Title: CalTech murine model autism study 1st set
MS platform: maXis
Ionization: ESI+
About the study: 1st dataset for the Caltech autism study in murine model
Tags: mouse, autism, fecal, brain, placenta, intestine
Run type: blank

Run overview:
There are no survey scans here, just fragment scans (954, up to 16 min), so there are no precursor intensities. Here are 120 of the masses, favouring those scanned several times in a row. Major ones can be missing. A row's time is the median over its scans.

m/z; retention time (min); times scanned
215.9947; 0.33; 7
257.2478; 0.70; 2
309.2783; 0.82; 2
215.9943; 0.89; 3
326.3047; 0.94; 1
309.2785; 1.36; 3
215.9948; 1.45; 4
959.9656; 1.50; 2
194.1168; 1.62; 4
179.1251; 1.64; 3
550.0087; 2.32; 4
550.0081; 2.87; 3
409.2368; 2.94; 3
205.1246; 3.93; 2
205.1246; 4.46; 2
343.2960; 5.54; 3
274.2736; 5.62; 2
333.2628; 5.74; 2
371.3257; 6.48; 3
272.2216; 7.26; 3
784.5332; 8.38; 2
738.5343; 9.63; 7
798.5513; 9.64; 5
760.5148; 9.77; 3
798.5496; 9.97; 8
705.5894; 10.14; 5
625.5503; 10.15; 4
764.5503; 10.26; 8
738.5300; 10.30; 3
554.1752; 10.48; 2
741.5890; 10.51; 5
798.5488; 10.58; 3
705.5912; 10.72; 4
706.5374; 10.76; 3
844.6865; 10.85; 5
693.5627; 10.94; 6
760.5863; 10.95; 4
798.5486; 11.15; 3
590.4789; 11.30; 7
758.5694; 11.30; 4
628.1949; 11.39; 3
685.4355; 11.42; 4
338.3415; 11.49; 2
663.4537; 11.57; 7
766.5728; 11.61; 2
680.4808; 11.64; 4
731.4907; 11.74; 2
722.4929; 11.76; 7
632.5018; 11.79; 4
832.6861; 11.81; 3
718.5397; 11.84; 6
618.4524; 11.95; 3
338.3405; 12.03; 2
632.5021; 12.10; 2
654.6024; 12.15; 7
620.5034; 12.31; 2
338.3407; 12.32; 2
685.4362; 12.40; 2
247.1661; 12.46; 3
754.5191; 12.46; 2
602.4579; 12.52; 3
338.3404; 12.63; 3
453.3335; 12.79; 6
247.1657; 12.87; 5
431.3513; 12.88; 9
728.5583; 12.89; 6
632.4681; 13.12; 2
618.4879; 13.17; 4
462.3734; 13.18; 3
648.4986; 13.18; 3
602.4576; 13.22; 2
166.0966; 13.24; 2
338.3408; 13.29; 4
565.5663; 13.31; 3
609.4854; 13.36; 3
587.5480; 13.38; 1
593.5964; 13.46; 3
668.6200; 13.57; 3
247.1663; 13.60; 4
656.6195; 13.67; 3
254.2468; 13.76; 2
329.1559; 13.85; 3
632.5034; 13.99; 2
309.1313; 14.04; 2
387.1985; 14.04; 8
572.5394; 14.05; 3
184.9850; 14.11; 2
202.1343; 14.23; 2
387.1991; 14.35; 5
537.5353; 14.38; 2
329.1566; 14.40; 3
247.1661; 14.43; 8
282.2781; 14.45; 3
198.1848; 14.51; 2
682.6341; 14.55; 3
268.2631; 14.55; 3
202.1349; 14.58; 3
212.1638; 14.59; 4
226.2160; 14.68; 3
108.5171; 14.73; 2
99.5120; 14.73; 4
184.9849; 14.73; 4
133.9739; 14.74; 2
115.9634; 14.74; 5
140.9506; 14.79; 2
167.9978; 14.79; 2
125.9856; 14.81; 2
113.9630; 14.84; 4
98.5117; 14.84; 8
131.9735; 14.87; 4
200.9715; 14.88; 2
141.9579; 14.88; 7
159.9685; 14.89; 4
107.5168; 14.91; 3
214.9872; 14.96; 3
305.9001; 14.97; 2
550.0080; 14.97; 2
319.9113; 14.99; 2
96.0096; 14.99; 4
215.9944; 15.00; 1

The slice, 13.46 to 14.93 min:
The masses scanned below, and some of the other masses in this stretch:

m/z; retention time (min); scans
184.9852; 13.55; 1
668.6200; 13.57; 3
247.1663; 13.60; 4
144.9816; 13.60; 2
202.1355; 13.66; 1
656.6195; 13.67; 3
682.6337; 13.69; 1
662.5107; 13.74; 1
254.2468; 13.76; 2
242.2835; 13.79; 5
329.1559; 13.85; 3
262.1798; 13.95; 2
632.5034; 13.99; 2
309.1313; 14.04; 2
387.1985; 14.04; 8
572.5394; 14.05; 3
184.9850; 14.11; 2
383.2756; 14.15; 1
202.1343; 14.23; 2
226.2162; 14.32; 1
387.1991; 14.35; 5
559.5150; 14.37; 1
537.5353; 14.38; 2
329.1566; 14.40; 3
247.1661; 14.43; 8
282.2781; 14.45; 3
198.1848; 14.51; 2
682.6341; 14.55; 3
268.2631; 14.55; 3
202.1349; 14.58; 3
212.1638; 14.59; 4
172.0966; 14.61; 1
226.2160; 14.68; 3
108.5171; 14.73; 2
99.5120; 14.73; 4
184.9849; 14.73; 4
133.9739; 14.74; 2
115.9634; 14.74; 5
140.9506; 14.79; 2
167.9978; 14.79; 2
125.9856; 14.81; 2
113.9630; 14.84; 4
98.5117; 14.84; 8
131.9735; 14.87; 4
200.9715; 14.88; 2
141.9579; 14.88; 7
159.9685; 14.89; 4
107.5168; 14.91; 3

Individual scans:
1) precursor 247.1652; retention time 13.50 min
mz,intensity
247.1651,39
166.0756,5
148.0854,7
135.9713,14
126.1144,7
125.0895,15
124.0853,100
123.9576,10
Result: Ion formula C12H19N6+; adduct and structure open. Confidence 0.92.
Fragment ions:
124.0853 C6H10N3+
148.0854 C8H10N3+ loss of C4H9N3
247.1651 precursor

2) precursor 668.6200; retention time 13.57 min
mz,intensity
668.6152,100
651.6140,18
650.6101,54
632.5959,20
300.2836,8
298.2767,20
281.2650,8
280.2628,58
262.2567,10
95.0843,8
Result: A weak lead: Cer 41:1;O4, C41H81NO5, [M+H]+. Confidence 0.64.
Fragment ions:
95.0843 C7H11+
280.2628 C18H34NO+
632.5959 C41H78NO3+ loss of 2 H2O
650.6101 C41H80NO4+ loss of H2O
668.6152 precursor

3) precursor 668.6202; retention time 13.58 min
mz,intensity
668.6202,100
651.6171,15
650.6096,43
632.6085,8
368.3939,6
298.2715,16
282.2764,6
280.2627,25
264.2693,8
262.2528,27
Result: A weak lead: Cer 41:1;O4, C41H81NO5, [M+H]+. Confidence 0.57.
Fragment ions:
262.2528 C18H32N+
264.2693 C18H34N+
280.2627 C18H34NO+
282.2764 C18H36NO+
298.2715 C18H36NO2+
650.6096 C41H80NO4+ loss of H2O
668.6202 precursor

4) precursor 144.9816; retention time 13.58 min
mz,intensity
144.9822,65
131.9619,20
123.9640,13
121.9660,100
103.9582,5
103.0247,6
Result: Likely inorganic or metal-containing ion. Confidence 0.80.

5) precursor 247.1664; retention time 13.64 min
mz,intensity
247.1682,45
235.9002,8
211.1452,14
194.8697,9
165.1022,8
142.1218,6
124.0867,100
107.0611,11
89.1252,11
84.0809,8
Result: Tentative composition C12H19N6+. A better scan would help confirm this. Confidence 0.90.
Fragment ions:
84.0809 C5H10N+
107.0611 C6H7N2+
124.0867 C6H10N3+
247.1682 precursor

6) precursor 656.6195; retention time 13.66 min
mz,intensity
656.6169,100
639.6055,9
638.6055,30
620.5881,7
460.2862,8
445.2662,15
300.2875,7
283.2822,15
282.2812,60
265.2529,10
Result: Tentative composition C40H82NO5+.

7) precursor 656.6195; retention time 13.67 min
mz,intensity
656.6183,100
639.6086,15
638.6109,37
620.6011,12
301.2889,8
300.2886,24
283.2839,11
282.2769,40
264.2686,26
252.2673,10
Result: Likely formula C40H81NO5 ([M+H]+, ion C40H82NO5+). Confidence 0.94. Likely class: Sphingolipids.
Fragment ions:
252.2673 C17H34N+
264.2686 C18H34N+
282.2769 C18H36NO+
300.2886 C18H38NO2+
301.2889 C22H37+
656.6183 precursor

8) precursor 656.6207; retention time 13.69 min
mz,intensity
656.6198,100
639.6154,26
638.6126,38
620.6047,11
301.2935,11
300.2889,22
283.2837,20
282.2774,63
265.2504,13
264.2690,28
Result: Likely formula C40H81NO5 ([M+H]+, ion C40H82NO5+). Confidence 0.93. Likely class: Sphingolipids.
Fragment ions:
264.2690 C18H34N+
265.2504 C18H33O+
282.2774 C18H36NO+
300.2889 C18H38NO2+
656.6198 precursor

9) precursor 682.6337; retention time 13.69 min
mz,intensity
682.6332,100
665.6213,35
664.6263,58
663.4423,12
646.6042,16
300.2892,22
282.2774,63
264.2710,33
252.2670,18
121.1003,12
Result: Likely formula C42H83NO5 ([M+H]+, ion C42H84NO5+). Confidence 0.94.
Fragment ions:
121.1003 C9H13+
252.2670 C17H34N+
282.2774 C18H36NO+
300.2892 C18H38NO2+
664.6263 C42H82NO4+ loss of H2O
682.6332 precursor

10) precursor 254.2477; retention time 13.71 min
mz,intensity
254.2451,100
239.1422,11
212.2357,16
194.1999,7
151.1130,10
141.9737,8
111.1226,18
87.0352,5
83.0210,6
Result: Tentative composition C16H32NO+. A better scan would help confirm this.

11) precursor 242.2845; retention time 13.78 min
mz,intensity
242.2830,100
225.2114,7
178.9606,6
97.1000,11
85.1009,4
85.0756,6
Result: Ion formula C16H36N+; adduct and structure open.

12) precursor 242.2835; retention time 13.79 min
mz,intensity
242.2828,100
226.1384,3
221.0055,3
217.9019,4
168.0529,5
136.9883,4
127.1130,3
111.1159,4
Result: Tentative composition C16H36N+.

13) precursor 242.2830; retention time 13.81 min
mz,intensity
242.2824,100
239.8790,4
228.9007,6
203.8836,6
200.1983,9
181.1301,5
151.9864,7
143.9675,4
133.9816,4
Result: Tentative composition C16H36N+.

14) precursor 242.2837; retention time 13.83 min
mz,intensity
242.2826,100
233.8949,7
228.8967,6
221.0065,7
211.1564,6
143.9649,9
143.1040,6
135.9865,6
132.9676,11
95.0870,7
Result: Tentative composition C16H36N+.

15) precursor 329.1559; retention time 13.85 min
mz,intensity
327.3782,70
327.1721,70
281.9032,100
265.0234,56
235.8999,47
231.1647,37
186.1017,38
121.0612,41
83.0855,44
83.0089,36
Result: Unassigned.

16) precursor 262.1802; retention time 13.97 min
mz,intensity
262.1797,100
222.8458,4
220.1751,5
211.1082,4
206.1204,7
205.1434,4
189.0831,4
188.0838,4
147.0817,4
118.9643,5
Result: Ion formula C16H24NO2+; adduct and structure open. A better scan would help confirm this.

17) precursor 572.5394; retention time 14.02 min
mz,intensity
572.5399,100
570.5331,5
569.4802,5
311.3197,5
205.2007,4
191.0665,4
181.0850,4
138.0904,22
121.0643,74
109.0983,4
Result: Likely N-[2-(4-hydroxyphenyl)ethyl]triacontanamide, CCCCCCCCCCCCCCCCCCCCCCCCCCCCCC(=O)NCCc1ccc(O)cc1 or a close isomer (C38H69NO2, [M+H]+). Confidence 0.74.
Fragment ions:
121.0643 C8H9O+
138.0904 C8H12NO+
572.5399 precursor

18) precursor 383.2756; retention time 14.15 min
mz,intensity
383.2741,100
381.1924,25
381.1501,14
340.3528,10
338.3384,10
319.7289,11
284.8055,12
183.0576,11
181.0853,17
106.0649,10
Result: Unassigned.

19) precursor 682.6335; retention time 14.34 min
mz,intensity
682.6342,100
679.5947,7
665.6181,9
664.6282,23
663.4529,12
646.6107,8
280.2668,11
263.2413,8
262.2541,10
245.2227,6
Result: Ion formula C42H84NO5+; adduct and structure open.

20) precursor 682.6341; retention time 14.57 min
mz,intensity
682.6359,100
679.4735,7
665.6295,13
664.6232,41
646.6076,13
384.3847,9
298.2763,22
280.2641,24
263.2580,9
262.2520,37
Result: Likely formula C42H83NO5 ([M+H]+, ion C42H84NO5+). Confidence 0.93. Likely class: Sphingolipids.
Fragment ions:
262.2520 C18H32N+
280.2641 C18H34NO+
384.3847 C24H50NO2+
646.6076 C42H80NO3+ loss of 2 H2O
664.6232 C42H82NO4+ loss of H2O
682.6359 precursor

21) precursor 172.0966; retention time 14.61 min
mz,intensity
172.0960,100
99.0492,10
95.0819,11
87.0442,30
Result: Ion formula C8H14NO3+; adduct and structure open. Confidence 0.93.
Fragment ions:
87.0442 C4H7O2+ loss of C4H7NO
172.0960 precursor

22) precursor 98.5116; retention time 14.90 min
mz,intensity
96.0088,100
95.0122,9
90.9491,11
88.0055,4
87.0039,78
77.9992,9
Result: Unassigned.

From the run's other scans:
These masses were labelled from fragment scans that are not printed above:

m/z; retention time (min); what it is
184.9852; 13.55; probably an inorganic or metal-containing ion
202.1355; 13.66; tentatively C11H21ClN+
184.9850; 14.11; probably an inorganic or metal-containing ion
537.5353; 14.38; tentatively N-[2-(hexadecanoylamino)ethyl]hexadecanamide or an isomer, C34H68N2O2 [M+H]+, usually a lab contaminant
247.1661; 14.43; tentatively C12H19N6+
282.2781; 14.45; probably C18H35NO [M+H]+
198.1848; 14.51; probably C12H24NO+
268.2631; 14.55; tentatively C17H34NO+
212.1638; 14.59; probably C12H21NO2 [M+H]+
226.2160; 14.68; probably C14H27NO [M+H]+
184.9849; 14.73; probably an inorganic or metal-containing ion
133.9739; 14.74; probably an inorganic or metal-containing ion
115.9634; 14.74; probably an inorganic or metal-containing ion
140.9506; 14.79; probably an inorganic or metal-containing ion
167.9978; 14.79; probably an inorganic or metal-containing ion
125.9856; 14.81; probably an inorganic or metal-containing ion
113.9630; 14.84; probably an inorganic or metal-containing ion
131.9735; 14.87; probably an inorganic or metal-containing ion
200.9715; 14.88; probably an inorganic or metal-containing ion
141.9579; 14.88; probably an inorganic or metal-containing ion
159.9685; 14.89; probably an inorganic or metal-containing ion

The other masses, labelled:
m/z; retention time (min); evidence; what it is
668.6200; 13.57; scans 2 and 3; tentatively Cer 41:1;O4, C41H81NO5 [M+H]+
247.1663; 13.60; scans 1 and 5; C12H19N6+
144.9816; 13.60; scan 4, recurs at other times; probably an inorganic or metal-containing ion (perhaps background, or a peak's tail)
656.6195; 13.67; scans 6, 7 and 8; probably C40H81NO5 [M+H]+
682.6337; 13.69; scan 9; probably C42H83NO5 [M+H]+
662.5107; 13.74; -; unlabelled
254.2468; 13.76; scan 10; tentatively C16H32NO+
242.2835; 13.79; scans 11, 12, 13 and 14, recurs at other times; probably C16H36N+ (perhaps background, or a peak's tail)
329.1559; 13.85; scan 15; unlabelled
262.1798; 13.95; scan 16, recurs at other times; probably C16H24NO2+ (perhaps background, or a peak's tail)
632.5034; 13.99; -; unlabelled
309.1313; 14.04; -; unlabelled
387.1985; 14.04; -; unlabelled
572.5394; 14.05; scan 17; likely N-[2-(4-hydroxyphenyl)ethyl]triacontanamide or an isomer, C38H69NO2 [M+H]+
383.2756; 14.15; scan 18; unlabelled
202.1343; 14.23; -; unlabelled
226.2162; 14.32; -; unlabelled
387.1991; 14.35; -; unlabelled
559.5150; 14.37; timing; probably [M+Na]+ of the molecule that gives 537.5353 (tentatively N-[2-(hexadecanoylamino)ethyl]hexadecanamide or an isomer), usually a lab contaminant
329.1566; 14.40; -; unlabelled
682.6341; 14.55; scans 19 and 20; probably C42H83NO5 [M+H]+
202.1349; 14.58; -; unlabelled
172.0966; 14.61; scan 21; C8H14NO3+
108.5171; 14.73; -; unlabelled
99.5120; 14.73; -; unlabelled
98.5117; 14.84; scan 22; unlabelled
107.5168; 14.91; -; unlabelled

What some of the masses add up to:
- At 14.38 min, 2 masses probably come from one molecule, tentatively N-[2-(hexadecanoylamino)ethyl]hexadecanamide or an isomer (C34H68N2O2), usually a lab contaminant: 537.5353 [M+H]+ and 559.5150 [M+Na]+.